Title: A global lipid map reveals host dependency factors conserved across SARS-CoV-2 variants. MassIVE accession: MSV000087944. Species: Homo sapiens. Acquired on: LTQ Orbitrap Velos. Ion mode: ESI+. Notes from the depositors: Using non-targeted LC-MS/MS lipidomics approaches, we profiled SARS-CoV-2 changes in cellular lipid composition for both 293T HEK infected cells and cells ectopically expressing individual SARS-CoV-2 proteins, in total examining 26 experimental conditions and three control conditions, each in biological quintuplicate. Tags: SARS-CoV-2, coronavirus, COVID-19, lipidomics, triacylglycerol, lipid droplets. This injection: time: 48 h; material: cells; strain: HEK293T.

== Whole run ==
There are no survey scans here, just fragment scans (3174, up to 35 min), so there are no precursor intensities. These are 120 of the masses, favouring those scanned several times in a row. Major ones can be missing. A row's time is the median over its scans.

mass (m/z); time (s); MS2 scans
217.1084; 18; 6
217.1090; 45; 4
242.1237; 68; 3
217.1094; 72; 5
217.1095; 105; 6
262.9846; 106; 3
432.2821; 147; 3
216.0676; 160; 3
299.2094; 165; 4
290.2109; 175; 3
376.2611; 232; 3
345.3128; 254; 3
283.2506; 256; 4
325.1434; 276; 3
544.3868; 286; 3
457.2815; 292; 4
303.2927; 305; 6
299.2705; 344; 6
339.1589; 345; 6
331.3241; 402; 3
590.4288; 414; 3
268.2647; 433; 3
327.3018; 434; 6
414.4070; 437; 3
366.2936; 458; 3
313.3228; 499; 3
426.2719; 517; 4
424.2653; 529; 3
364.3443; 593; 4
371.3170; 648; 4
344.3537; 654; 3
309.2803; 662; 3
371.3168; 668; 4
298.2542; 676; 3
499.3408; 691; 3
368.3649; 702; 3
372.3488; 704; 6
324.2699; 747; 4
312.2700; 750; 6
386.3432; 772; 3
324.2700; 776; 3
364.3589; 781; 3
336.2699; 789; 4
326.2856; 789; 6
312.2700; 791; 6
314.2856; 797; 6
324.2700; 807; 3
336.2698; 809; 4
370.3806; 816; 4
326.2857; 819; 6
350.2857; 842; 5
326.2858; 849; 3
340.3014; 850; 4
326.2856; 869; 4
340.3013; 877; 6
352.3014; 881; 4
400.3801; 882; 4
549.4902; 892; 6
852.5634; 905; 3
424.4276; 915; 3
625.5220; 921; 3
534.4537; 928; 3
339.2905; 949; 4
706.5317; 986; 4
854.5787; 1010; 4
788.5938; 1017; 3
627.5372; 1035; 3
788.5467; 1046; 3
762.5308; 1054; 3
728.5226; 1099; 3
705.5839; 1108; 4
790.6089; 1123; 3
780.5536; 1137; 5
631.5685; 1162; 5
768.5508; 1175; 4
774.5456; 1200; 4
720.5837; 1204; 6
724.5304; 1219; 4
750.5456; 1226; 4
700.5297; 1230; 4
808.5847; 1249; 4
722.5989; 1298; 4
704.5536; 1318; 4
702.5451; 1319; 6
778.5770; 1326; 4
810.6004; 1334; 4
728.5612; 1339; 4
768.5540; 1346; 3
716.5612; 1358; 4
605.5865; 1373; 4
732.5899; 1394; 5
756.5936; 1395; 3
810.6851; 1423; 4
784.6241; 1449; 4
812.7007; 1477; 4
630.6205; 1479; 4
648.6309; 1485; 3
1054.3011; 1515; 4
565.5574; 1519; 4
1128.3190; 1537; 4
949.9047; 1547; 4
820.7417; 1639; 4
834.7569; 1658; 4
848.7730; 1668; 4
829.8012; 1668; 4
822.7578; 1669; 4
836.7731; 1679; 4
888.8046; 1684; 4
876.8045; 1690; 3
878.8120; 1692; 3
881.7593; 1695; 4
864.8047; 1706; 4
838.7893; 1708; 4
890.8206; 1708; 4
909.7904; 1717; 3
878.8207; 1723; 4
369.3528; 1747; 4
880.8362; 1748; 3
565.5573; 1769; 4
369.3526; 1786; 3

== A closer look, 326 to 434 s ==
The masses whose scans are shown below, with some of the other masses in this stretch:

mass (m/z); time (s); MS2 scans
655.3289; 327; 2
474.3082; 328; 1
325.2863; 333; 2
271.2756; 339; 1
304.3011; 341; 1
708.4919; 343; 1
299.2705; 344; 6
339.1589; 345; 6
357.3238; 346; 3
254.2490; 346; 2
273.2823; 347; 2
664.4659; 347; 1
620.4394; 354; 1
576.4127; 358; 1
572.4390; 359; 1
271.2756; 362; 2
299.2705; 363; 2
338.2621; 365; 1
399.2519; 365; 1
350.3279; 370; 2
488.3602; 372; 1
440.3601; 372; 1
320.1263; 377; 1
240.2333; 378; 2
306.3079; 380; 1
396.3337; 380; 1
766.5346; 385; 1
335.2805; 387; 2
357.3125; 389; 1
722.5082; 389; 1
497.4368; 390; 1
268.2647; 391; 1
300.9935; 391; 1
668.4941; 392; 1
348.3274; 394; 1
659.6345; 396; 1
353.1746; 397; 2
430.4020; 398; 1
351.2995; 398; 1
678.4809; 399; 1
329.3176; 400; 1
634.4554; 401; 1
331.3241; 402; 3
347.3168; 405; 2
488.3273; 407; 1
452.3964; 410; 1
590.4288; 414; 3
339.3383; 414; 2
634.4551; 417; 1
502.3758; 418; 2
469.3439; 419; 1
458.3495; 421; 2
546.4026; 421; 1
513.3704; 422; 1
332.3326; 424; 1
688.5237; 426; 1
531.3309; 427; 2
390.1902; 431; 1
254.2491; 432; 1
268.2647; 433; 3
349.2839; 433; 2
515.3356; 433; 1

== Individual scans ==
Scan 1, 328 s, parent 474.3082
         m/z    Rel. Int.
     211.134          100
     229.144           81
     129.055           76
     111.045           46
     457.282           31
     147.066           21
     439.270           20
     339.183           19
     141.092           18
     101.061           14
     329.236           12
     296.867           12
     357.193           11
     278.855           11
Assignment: Composition C24H44NO8+; not identified further. (p = 0.97).
Peaks: 101.061: C5H9O2+; 111.045: C6H7O2+; 129.055: C6H9O3+; 141.092: C8H13O2+; 147.066: C6H11O4+; 211.134: C12H19O3+; 229.144: C12H21O4+; 329.236: C21H31NO2+•; 357.193: C18H29O7+; 439.270: C24H39O7+; 457.282: C24H41O8+

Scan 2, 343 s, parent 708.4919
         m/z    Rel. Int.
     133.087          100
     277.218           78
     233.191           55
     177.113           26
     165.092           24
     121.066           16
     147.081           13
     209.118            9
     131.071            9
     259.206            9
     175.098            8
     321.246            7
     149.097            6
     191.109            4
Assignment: Likely formula C36H66O12 ([M+NH4]+, ion C36H70NO12+). (p = 0.90).
Chance of each structure for C36H66O12 [M+NH4]+: Octoxynol-11, CC(C)(C)CC(C)(C)c1ccc(OCCOCCOCCOCCOCCOCCOCCOCCOCCOCCOCCO)cc1: 44%; CCCCCCCCc1ccc(OCCOCCOCCOCCOCCOCCOCCOCCOCCOCCOCCO)cc1: 20%; something else: 36%
Peaks: 121.066: C8H9O+; 131.071: C6H11O3+; 133.087: C6H13O3+; 147.081: C10H11O+; 149.097: C10H13O+; 165.092: C10H13O2+; 175.098: C8H15O4+; 177.113: C8H17O4+; 209.118: C12H17O3+; 233.191: C16H25O+; 259.206: C18H27O+; 277.218: C18H29O2+

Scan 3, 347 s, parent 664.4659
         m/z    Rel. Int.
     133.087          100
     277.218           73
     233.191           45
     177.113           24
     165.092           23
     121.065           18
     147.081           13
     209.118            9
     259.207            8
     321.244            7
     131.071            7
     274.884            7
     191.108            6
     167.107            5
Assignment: Likely formula C34H62O11 ([M+NH4]+, ion C34H66NO11+). (p = 0.97).
Chance of each structure for C34H62O11 [M+NH4]+: Oxtoxynol-10, CC(C)(C)CC(C)(C)c1ccc(OCCOCCOCCOCCOCCOCCOCCOCCOCCOCCO)cc1: 47%; CCCCCCCCc1ccc(OCCOCCOCCOCCOCCOCCOCCOCCOCCOCCO)cc1: 9%; CCCCCC(C)(C)c1ccc(OCCOCCOCCOCCOCCOCCOCCOCCOCCOCCO)cc1: 3%; something else: 41%
Peaks: 121.065: C8H9O+; 131.071: C6H11O3+; 133.087: C6H13O3+; 147.081: C10H11O+; 165.092: C10H13O2+; 167.107: C10H15O2+; 177.113: C8H17O4+; 191.108: C12H15O2+; 209.118: C12H17O3+; 233.191: C16H25O+; 259.207: C18H27O+; 277.218: C18H29O2+; 321.244: C20H33O3+

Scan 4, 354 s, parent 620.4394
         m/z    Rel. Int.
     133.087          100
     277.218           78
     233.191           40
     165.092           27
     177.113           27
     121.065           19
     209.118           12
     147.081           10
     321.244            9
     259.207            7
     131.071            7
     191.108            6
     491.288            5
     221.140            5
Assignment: Likely formula C32H58O10 ([M+NH4]+, ion C32H62NO10+). (p = 1.00).
Chance of each structure for C32H58O10 [M+NH4]+: Igepal CA, CC(C)(C)CC(C)(C)c1ccc(OCCOCCOCCOCCOCCOCCOCCOCCOCCO)cc1: 44%; CCCCCCCCc1ccc(OCCOCCOCCOCCOCCOCCOCCOCCOCCO)cc1: 14%; something else: 42%
Peaks: 121.065: C8H9O+; 131.071: C6H11O3+; 133.087: C6H13O3+; 147.081: C10H11O+; 165.092: C10H13O2+; 177.113: C8H17O4+; 191.108: C12H15O2+; 209.118: C12H17O3+; 221.140: C10H21O5+; 233.191: C16H25O+; 259.207: C18H27O+; 277.218: C18H29O2+; 321.244: C20H33O3+; 491.288: C24H43O10+

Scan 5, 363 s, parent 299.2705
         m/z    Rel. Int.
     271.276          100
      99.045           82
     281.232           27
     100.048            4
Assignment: Likely formula C17H34N2O2 ([M+H]+, ion C17H35N2O2+). A better scan would help confirm this. (p = 0.88).
Peaks: 99.045: C5H7O2+; 271.276: C16H35N2O+

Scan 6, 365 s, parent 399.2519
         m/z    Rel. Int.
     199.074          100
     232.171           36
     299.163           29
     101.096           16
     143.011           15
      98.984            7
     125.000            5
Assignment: Likely Tri(butoxyethyl)phosphate, CCCCOCCOP(=O)(OCCOCCCC)OCCOCCCC (C18H39O7P, [M+H]+). (p = 0.90).
Chance of each structure for C18H39O7P [M+H]+: Tri(butoxyethyl)phosphate, CCCCOCCOP(=O)(OCCOCCCC)OCCOCCCC: 90%; something else: 10%
Peaks: 98.984: H4O4P+; 101.096: C6H13O+; 125.000: C2H6O4P+; 143.011: C2H8O5P+; 199.074: C6H16O5P+; 299.163: C12H28O6P+

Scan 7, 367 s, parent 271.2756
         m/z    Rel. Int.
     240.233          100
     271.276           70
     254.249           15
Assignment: Tentatively N-[3-(methylamino)propyl]dodecanamide, CCCCCCCCCCCC(=O)NCCCNC or a related isomer (C16H34N2O, [M+H]+). (p = 0.67).
Peaks: 240.233: C15H30NO+; 254.249: C16H32NO+; 271.276: C16H35N2O+ (precursor)

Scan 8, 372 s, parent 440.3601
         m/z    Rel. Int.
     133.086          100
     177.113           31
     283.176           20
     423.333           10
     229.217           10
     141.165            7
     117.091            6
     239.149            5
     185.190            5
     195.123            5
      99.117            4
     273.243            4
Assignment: Likely formula C22H46O7 ([M+NH4]+, ion C22H50NO7+). (p = 1.00).
Chance of each structure for C22H46O7 [M+NH4]+: CCCCCCCCCCOCCOCCOCCOCCOCCOCCO: 48%; CC(C)CCCCCCCOCCOCCOCCOCCOCCOCCO: 5%; something else: 47%
Peaks: 99.117: C7H15+; 117.091: C6H13O2+; 133.086: C6H13O3+; 141.165: C10H21+; 177.113: C8H17O4+; 185.190: C12H25O+; 195.123: C8H19O5+; 229.217: C14H29O2+; 239.149: C10H23O6+; 283.176: C12H27O7+; 423.333: C22H47O7+

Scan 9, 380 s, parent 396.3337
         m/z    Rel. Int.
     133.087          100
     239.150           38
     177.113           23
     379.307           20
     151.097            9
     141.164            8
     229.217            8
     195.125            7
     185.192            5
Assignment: Likely formula C20H42O6 ([M+NH4]+, ion C20H46NO6+). (p = 0.98).
Chance of each structure for C20H42O6 [M+NH4]+: 2-[2-[2-[2-(2-decoxyethoxy)ethoxy]ethoxy]ethoxy]ethanol, CCCCCCCCCCOCCOCCOCCOCCOCCO: 46%; CCCCCC(C)CCCOCCOCCOCCOCCOCCO: 5%; CCCCCCC(C)CCOCCOCCOCCOCCOCCO: 5%; CC(C)CCCCCCCOCCOCCOCCOCCOCCO: 4%; CCCCCCCC(C)COCCOCCOCCOCCOCCO: 3%; something else: 37%
Peaks: 133.087: C6H13O3+; 141.164: C10H21+; 151.097: C6H15O4+; 177.113: C8H17O4+; 185.192: C12H25O+; 239.150: C10H23O6+; 379.307: C20H43O6+

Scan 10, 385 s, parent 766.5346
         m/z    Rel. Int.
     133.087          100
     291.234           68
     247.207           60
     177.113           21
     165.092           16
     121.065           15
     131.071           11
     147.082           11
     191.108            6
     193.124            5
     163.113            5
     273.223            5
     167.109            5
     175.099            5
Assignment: Tentatively CCCCCCCCCc1ccc(OCCOCCOCCOCCOCCOCCOCCOCCOCCOCCOCCOCCO)cc1 or a related isomer (C39H72O13, [M+NH4]+). (p = 0.52).
Chance of each structure for C39H72O13 [M+NH4]+: CCCCCCCCCc1ccc(OCCOCCOCCOCCOCCOCCOCCOCCOCCOCCOCCOCCO)cc1: 36%; CCC(C)CCC(CC)c1ccc(OCCOCCOCCOCCOCCOCCOCCOCCOCCOCCOCCOCCO)cc1: 4%; CCCCCCC(C)(C)c1ccc(OCCOCCOCCOCCOCCOCCOCCOCCOCCOCCOCCOCCO)cc1: 3%; something else: 57%
Peaks: 121.065: C8H9O+; 131.071: C6H11O3+; 133.087: C6H13O3+; 147.082: C10H11O+; 163.113: C11H15O+; 165.092: C10H13O2+; 177.113: C8H17O4+; 191.108: C12H15O2+; 247.207: C17H27O+; 273.223: C19H29O+; 291.234: C19H31O2+

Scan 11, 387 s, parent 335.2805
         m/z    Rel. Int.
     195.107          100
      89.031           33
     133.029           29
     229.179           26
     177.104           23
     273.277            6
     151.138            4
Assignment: Composition C18H39O5+; not identified further. A better scan would help confirm this. Some main peaks are unassigned, so the spectrum may be mixed.

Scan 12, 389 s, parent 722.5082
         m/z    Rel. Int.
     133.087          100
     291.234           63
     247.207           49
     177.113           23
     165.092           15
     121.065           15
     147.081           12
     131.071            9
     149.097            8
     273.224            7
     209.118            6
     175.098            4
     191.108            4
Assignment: Tentatively CCCCCCCCCc1ccc(OCCOCCOCCOCCOCCOCCOCCOCCOCCOCCOCCO)cc1 or a related isomer (C37H68O12, [M+NH4]+). (p = 0.53).
Chance of each structure for C37H68O12 [M+NH4]+: CCCCCCCCCc1ccc(OCCOCCOCCOCCOCCOCCOCCOCCOCCOCCOCCO)cc1: 39%; CCCCCCC(C)(C)c1ccc(OCCOCCOCCOCCOCCOCCOCCOCCOCCOCCOCCO)cc1: 5%; CCC(C)CCC(CC)c1ccc(OCCOCCOCCOCCOCCOCCOCCOCCOCCOCCOCCO)cc1: 5%; CCCCCC(C)(CC)c1ccc(OCCOCCOCCOCCOCCOCCOCCOCCOCCOCCOCCO)cc1: 4%; something else: 47%
Peaks: 121.065: C8H9O+; 131.071: C6H11O3+; 133.087: C6H13O3+; 147.081: C10H11O+; 149.097: C10H13O+; 165.092: C10H13O2+; 175.098: C8H15O4+; 177.113: C8H17O4+; 191.108: C12H15O2+; 209.118: C12H17O3+; 247.207: C17H27O+; 291.234: C19H31O2+

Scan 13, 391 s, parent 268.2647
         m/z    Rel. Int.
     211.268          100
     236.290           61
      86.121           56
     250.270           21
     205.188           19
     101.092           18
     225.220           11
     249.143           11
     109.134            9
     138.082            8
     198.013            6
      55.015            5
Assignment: Ion formula probably C17H34NO+. A better scan would help confirm this. Some main peaks are unassigned, so the spectrum may be mixed.

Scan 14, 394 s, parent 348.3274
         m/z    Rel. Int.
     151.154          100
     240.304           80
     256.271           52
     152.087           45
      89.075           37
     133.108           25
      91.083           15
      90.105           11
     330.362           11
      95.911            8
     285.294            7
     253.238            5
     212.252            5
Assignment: Ion formula probably C23H42NO+. A better scan would help confirm this. Some main peaks are unassigned, so the spectrum may be mixed.

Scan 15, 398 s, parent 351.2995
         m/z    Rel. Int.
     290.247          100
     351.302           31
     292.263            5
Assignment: Ion formula probably C19H40N2NaO2+. (p = 0.68). Class: Fatty Acyls.
Peaks: 290.247: C17H33NNaO+; 292.263: C17H35NNaO+; 351.302: C19H40N2NaO2+ (precursor)

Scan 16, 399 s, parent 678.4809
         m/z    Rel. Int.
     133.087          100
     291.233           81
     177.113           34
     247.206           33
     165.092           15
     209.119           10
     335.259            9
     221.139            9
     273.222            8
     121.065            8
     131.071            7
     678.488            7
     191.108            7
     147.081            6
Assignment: Tentatively CCCCCCCCCc1ccc(OCCOCCOCCOCCOCCOCCOCCOCCOCCOCCO)cc1 or a related isomer (C35H64O11, [M+NH4]+). (p = 0.52).
Chance of each structure for C35H64O11 [M+NH4]+: CCCCCCCCCc1ccc(OCCOCCOCCOCCOCCOCCOCCOCCOCCOCCO)cc1: 34%; CC(C)CC(C)CC(C)c1ccc(OCCOCCOCCOCCOCCOCCOCCOCCOCCOCCO)cc1: 6%; CCC(C)CCC(CC)c1ccc(OCCOCCOCCOCCOCCOCCOCCOCCOCCOCCO)cc1: 6%; CCCCCCC(C)(C)c1ccc(OCCOCCOCCOCCOCCOCCOCCOCCOCCOCCO)cc1: 4%; CC(C)CCCCCCc1ccc(OCCOCCOCCOCCOCCOCCOCCOCCOCCOCCO)cc1: 3%; something else: 47%
Peaks: 121.065: C8H9O+; 131.071: C6H11O3+; 133.087: C6H13O3+; 147.081: C10H11O+; 165.092: C10H13O2+; 177.113: C8H17O4+; 191.108: C12H15O2+; 209.119: C12H17O3+; 221.139: C10H21O5+; 247.206: C17H27O+; 273.222: C19H29O+; 291.233: C19H31O2+; 335.259: C21H35O3+; 678.488: C35H68NO11+ (precursor)

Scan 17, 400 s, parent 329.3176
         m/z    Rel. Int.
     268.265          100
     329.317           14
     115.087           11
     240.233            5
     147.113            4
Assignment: Ion formula probably C19H41N2O2+. (p = 0.86).
Chance of each structure for C19H40N2O2 [M+H]+: N,N-dimethyl-3-(tetradecanoylamino)propan-1-amine oxide, CCCCCCCCCCCCCC(=O)NCCC[N+](C)(C)[O-]: 20%; something else: 80%
Peaks: 115.087: C5H11N2O+; 147.113: C6H15N2O2+; 240.233: C15H30NO+; 268.265: C17H34NO+; 329.317: C19H41N2O2+ (precursor)

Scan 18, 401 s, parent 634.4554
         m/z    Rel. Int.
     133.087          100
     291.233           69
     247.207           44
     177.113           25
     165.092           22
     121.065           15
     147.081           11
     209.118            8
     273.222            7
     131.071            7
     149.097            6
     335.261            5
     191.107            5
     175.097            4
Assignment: [M+NH4]+ of C33H60O10; best candidate, uncertain: Nonoxynol-9, CCCCCCCCCc1ccc(OCCOCCOCCOCCOCCOCCOCCOCCOCCO)cc1. (p = 0.52). Class: Phenol ethers.
Chance of each structure for C33H60O10 [M+NH4]+: Nonoxynol-9, CCCCCCCCCc1ccc(OCCOCCOCCOCCOCCOCCOCCOCCOCCO)cc1: 52%; CCC(C)CCC(CC)c1ccc(OCCOCCOCCOCCOCCOCCOCCOCCOCCO)cc1: 7%; CCC(C)CC(C)(CC)c1ccc(OCCOCCOCCOCCOCCOCCOCCOCCOCCO)cc1: 6%; CCCCCCC(C)(C)c1ccc(OCCOCCOCCOCCOCCOCCOCCOCCOCCO)cc1: 5%; something else: 30%
Peaks: 121.065: C8H9O+; 131.071: C6H11O3+; 133.087: C6H13O3+; 147.081: C10H11O+; 149.097: C10H13O+; 165.092: C10H13O2+; 175.097: C8H15O4+; 177.113: C8H17O4+; 191.107: C12H15O2+; 209.118: C12H17O3+; 247.207: C17H27O+; 273.222: C19H29O+; 291.233: C19H31O2+; 335.261: C21H35O3+

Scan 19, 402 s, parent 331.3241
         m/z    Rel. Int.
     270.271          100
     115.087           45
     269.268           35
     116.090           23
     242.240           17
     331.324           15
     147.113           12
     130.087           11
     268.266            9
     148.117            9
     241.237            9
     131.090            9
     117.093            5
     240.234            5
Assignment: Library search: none. No confident formula. Low-mass fragments fit 130.087 C6H12NO2+, 115.087 C5H11N2O+.

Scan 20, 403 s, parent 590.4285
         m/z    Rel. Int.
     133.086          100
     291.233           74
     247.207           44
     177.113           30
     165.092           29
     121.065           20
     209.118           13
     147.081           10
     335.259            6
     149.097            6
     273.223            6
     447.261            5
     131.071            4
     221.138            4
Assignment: Tentatively CCCCCCCCCc1ccc(OCCOCCOCCOCCOCCOCCOCCOCCO)cc1 or a related isomer (C31H56O9, [M+NH4]+). (p = 0.52).
Chance of each structure for C31H56O9 [M+NH4]+: CCCCCCCCCc1ccc(OCCOCCOCCOCCOCCOCCOCCOCCO)cc1: 40%; CCCCCCC(C)(C)c1ccc(OCCOCCOCCOCCOCCOCCOCCOCCO)cc1: 8%; CCCCC(CCCC)c1ccc(OCCOCCOCCOCCOCCOCCOCCOCCO)cc1: 4%; CCC(C)CCC(CC)c1ccc(OCCOCCOCCOCCOCCOCCOCCOCCO)cc1: 4%; something else: 44%
Peaks: 121.065: C8H9O+; 131.071: C6H11O3+; 147.081: C10H11O+; 149.097: C10H13O+; 165.092: C10H13O2+; 209.118: C12H17O3+; 247.207: C17H27O+; 273.223: C19H29O+; 291.233: C19H31O2+; 447.261: C22H39O9+

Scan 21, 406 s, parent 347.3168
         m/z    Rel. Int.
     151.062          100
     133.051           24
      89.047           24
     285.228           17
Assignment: Composition C20H43O4+; not identified further. A better scan would help confirm this. Some main peaks are unassigned, so the spectrum may be mixed.

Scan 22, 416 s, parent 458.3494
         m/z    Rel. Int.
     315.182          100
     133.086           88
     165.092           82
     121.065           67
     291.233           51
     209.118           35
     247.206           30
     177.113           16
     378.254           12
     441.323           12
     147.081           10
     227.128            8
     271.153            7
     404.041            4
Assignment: Likely formula C25H44O6 ([M+NH4]+, ion C25H48NO6+). (p = 0.99).
Chance of each structure for C25H44O6 [M+NH4]+: CCCCCCC(C)(C)c1ccc(OCCOCCOCCOCCOCCO)cc1: 43%; CCCCCCCCCc1ccc(OCCOCCOCCOCCOCCO)cc1: 11%; CCCCCC(C)(CC)c1ccc(OCCOCCOCCOCCOCCO)cc1: 4%; CCC(C)CCC(CC)c1ccc(OCCOCCOCCOCCOCCO)cc1: 4%; something else: 38%
Peaks: 121.065: C8H9O+; 147.081: C10H11O+; 165.092: C10H13O2+; 209.118: C12H17O3+; 227.128: C12H19O4+; 247.206: C17H27O+; 315.182: C16H27O6+; 441.323: C25H45O6+

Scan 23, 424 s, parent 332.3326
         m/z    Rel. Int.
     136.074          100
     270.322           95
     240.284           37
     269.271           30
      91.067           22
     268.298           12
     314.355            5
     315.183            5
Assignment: Ion formula probably C23H42N+. A better scan would help confirm this. Some main peaks are unassigned, so the spectrum may be mixed.

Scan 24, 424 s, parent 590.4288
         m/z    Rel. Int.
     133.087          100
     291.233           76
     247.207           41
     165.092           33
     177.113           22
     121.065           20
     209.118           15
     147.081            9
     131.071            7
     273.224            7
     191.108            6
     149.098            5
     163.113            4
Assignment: Tentatively CCCCCCCCCc1ccc(OCCOCCOCCOCCOCCOCCOCCOCCO)cc1 or a related isomer (C31H56O9, [M+NH4]+). (p = 0.52).
Chance of each structure for C31H56O9 [M+NH4]+: CCCCCCCCCc1ccc(OCCOCCOCCOCCOCCOCCOCCOCCO)cc1: 29%; CCC(C)CCC(CC)c1ccc(OCCOCCOCCOCCOCCOCCOCCOCCO)cc1: 4%; CCCCCCC(C)(C)c1ccc(OCCOCCOCCOCCOCCOCCOCCOCCO)cc1: 4%; CCCCC(CCCC)c1ccc(OCCOCCOCCOCCOCCOCCOCCOCCO)cc1: 3%; something else: 60%
Peaks: 121.065: C8H9O+; 131.071: C6H11O3+; 147.081: C10H11O+; 149.098: C10H13O+; 163.113: C11H15O+; 165.092: C10H13O2+; 191.108: C12H15O2+; 209.118: C12H17O3+; 247.207: C17H27O+; 291.233: C19H31O2+

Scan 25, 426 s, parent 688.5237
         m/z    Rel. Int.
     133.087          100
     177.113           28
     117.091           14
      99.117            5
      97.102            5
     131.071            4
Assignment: Tentatively CCCCCCCCCCCCOCCOCCOCCOCCOCCOCCOCCOCCOCCOCCOCCO or a related isomer (C34H70O12, [M+NH4]+). (p = 0.69). Class: Organooxygen compounds.
Peaks: 97.102: C7H13+; 99.117: C7H15+; 117.091: C6H13O2+; 131.071: C6H11O3+; 133.087: C6H13O3+; 177.113: C8H17O4+

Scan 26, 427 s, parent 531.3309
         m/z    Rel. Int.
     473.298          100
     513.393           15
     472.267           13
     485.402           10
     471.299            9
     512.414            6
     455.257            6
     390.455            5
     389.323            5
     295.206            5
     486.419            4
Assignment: Ion formula probably C29H48NaO7+. Some main peaks are unassigned, so the spectrum may be mixed.

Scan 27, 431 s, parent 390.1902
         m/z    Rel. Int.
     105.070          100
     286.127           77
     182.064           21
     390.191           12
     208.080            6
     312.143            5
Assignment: Ion formula probably C25H28NOS+. (p = 0.61).
Peaks: 105.070: C8H9+; 182.064: C9H12NOS+; 208.080: C11H14NOS+; 286.127: C17H20NOS+; 312.143: C19H22NOS+; 390.191: C25H28NOS+ (precursor)

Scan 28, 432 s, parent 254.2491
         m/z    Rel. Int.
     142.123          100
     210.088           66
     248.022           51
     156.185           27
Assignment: Ion formula probably C16H32NO+. Some main peaks are unassigned, so the spectrum may be mixed.

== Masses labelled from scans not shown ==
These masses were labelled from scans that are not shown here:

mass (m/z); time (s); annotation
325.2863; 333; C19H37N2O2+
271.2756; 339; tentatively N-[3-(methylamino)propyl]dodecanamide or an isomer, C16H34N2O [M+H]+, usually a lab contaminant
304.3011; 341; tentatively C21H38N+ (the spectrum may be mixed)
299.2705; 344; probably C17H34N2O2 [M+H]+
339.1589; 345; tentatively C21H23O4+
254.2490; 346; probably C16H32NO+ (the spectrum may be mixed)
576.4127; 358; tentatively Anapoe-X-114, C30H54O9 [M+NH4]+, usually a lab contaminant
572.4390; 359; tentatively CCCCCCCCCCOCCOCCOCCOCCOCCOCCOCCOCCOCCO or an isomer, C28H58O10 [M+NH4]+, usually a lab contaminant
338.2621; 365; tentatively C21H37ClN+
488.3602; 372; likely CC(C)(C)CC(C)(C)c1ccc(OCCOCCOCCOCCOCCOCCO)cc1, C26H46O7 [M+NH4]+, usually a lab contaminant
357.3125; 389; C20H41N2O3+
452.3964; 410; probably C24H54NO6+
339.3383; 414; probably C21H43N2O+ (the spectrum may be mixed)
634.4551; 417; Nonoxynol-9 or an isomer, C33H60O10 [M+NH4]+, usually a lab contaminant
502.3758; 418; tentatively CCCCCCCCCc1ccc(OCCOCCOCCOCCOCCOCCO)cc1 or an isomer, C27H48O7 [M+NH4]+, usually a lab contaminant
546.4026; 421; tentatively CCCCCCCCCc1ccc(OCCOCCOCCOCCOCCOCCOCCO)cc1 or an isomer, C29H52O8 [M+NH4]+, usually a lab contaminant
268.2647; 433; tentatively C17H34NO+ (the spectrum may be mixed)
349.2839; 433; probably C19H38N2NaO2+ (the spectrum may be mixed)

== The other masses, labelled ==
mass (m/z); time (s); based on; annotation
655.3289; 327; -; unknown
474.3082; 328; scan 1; C24H44NO8+
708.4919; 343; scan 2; probably C36H66O12 [M+NH4]+, in a PEG-type series, so probably a contaminant
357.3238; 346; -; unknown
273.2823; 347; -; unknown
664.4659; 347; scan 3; probably C34H62O11 [M+NH4]+, in a PEG-type series, so probably a contaminant
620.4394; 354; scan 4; probably C32H58O10 [M+NH4]+, in a PEG-type series, so probably a contaminant
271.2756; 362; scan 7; tentatively N-[3-(methylamino)propyl]dodecanamide or an isomer, C16H34N2O [M+H]+, usually a lab contaminant
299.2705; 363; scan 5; probably C17H34N2O2 [M+H]+
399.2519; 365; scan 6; likely Tri(butoxyethyl)phosphate, C18H39O7P [M+H]+, usually a lab contaminant
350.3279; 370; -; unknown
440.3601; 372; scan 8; probably C22H46O7 [M+NH4]+
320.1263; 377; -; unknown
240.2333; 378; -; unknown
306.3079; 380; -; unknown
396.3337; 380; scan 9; probably C20H42O6 [M+NH4]+
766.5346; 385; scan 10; tentatively CCCCCCCCCc1ccc(OCCOCCOCCOCCOCCOCCOCCOCCOCCOCCOCCOCCO)cc1 or an isomer, C39H72O13 [M+NH4]+, usually a lab contaminant
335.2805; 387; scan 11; probably C18H39O5+ (the spectrum may be mixed)
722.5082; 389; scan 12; tentatively CCCCCCCCCc1ccc(OCCOCCOCCOCCOCCOCCOCCOCCOCCOCCOCCO)cc1 or an isomer, C37H68O12 [M+NH4]+, usually a lab contaminant
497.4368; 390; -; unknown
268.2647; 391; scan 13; tentatively C17H34NO+ (the spectrum may be mixed)
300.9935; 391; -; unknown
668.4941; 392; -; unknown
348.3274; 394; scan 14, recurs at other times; tentatively C23H42NO+ (the spectrum may be mixed) (perhaps background, or a peak's tail)
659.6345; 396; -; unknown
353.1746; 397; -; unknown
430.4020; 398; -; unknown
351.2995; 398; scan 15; tentatively C19H40N2NaO2+
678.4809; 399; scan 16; tentatively CCCCCCCCCc1ccc(OCCOCCOCCOCCOCCOCCOCCOCCOCCOCCO)cc1 or an isomer, C35H64O11 [M+NH4]+, usually a lab contaminant
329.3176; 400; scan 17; tentatively C19H41N2O2+
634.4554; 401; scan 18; tentatively Nonoxynol-9, C33H60O10 [M+NH4]+, usually a lab contaminant
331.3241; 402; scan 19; unknown
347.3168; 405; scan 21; probably C20H43O4+ (the spectrum may be mixed)
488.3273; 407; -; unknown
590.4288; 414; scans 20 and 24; tentatively CCCCCCCCCc1ccc(OCCOCCOCCOCCOCCOCCOCCOCCO)cc1 or an isomer, C31H56O9 [M+NH4]+, usually a lab contaminant
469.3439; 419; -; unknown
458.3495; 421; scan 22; probably C25H44O6 [M+NH4]+, in a PEG-type series, so probably a contaminant
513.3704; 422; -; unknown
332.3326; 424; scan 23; tentatively C23H42N+ (the spectrum may be mixed)
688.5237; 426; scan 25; tentatively CCCCCCCCCCCCOCCOCCOCCOCCOCCOCCOCCOCCOCCOCCOCCO or an isomer, C34H70O12 [M+NH4]+, usually a lab contaminant
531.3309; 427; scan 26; tentatively C29H48NaO7+ (the spectrum may be mixed)
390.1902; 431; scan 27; tentatively C25H28NOS+
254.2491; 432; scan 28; tentatively C16H32NO+ (the spectrum may be mixed)
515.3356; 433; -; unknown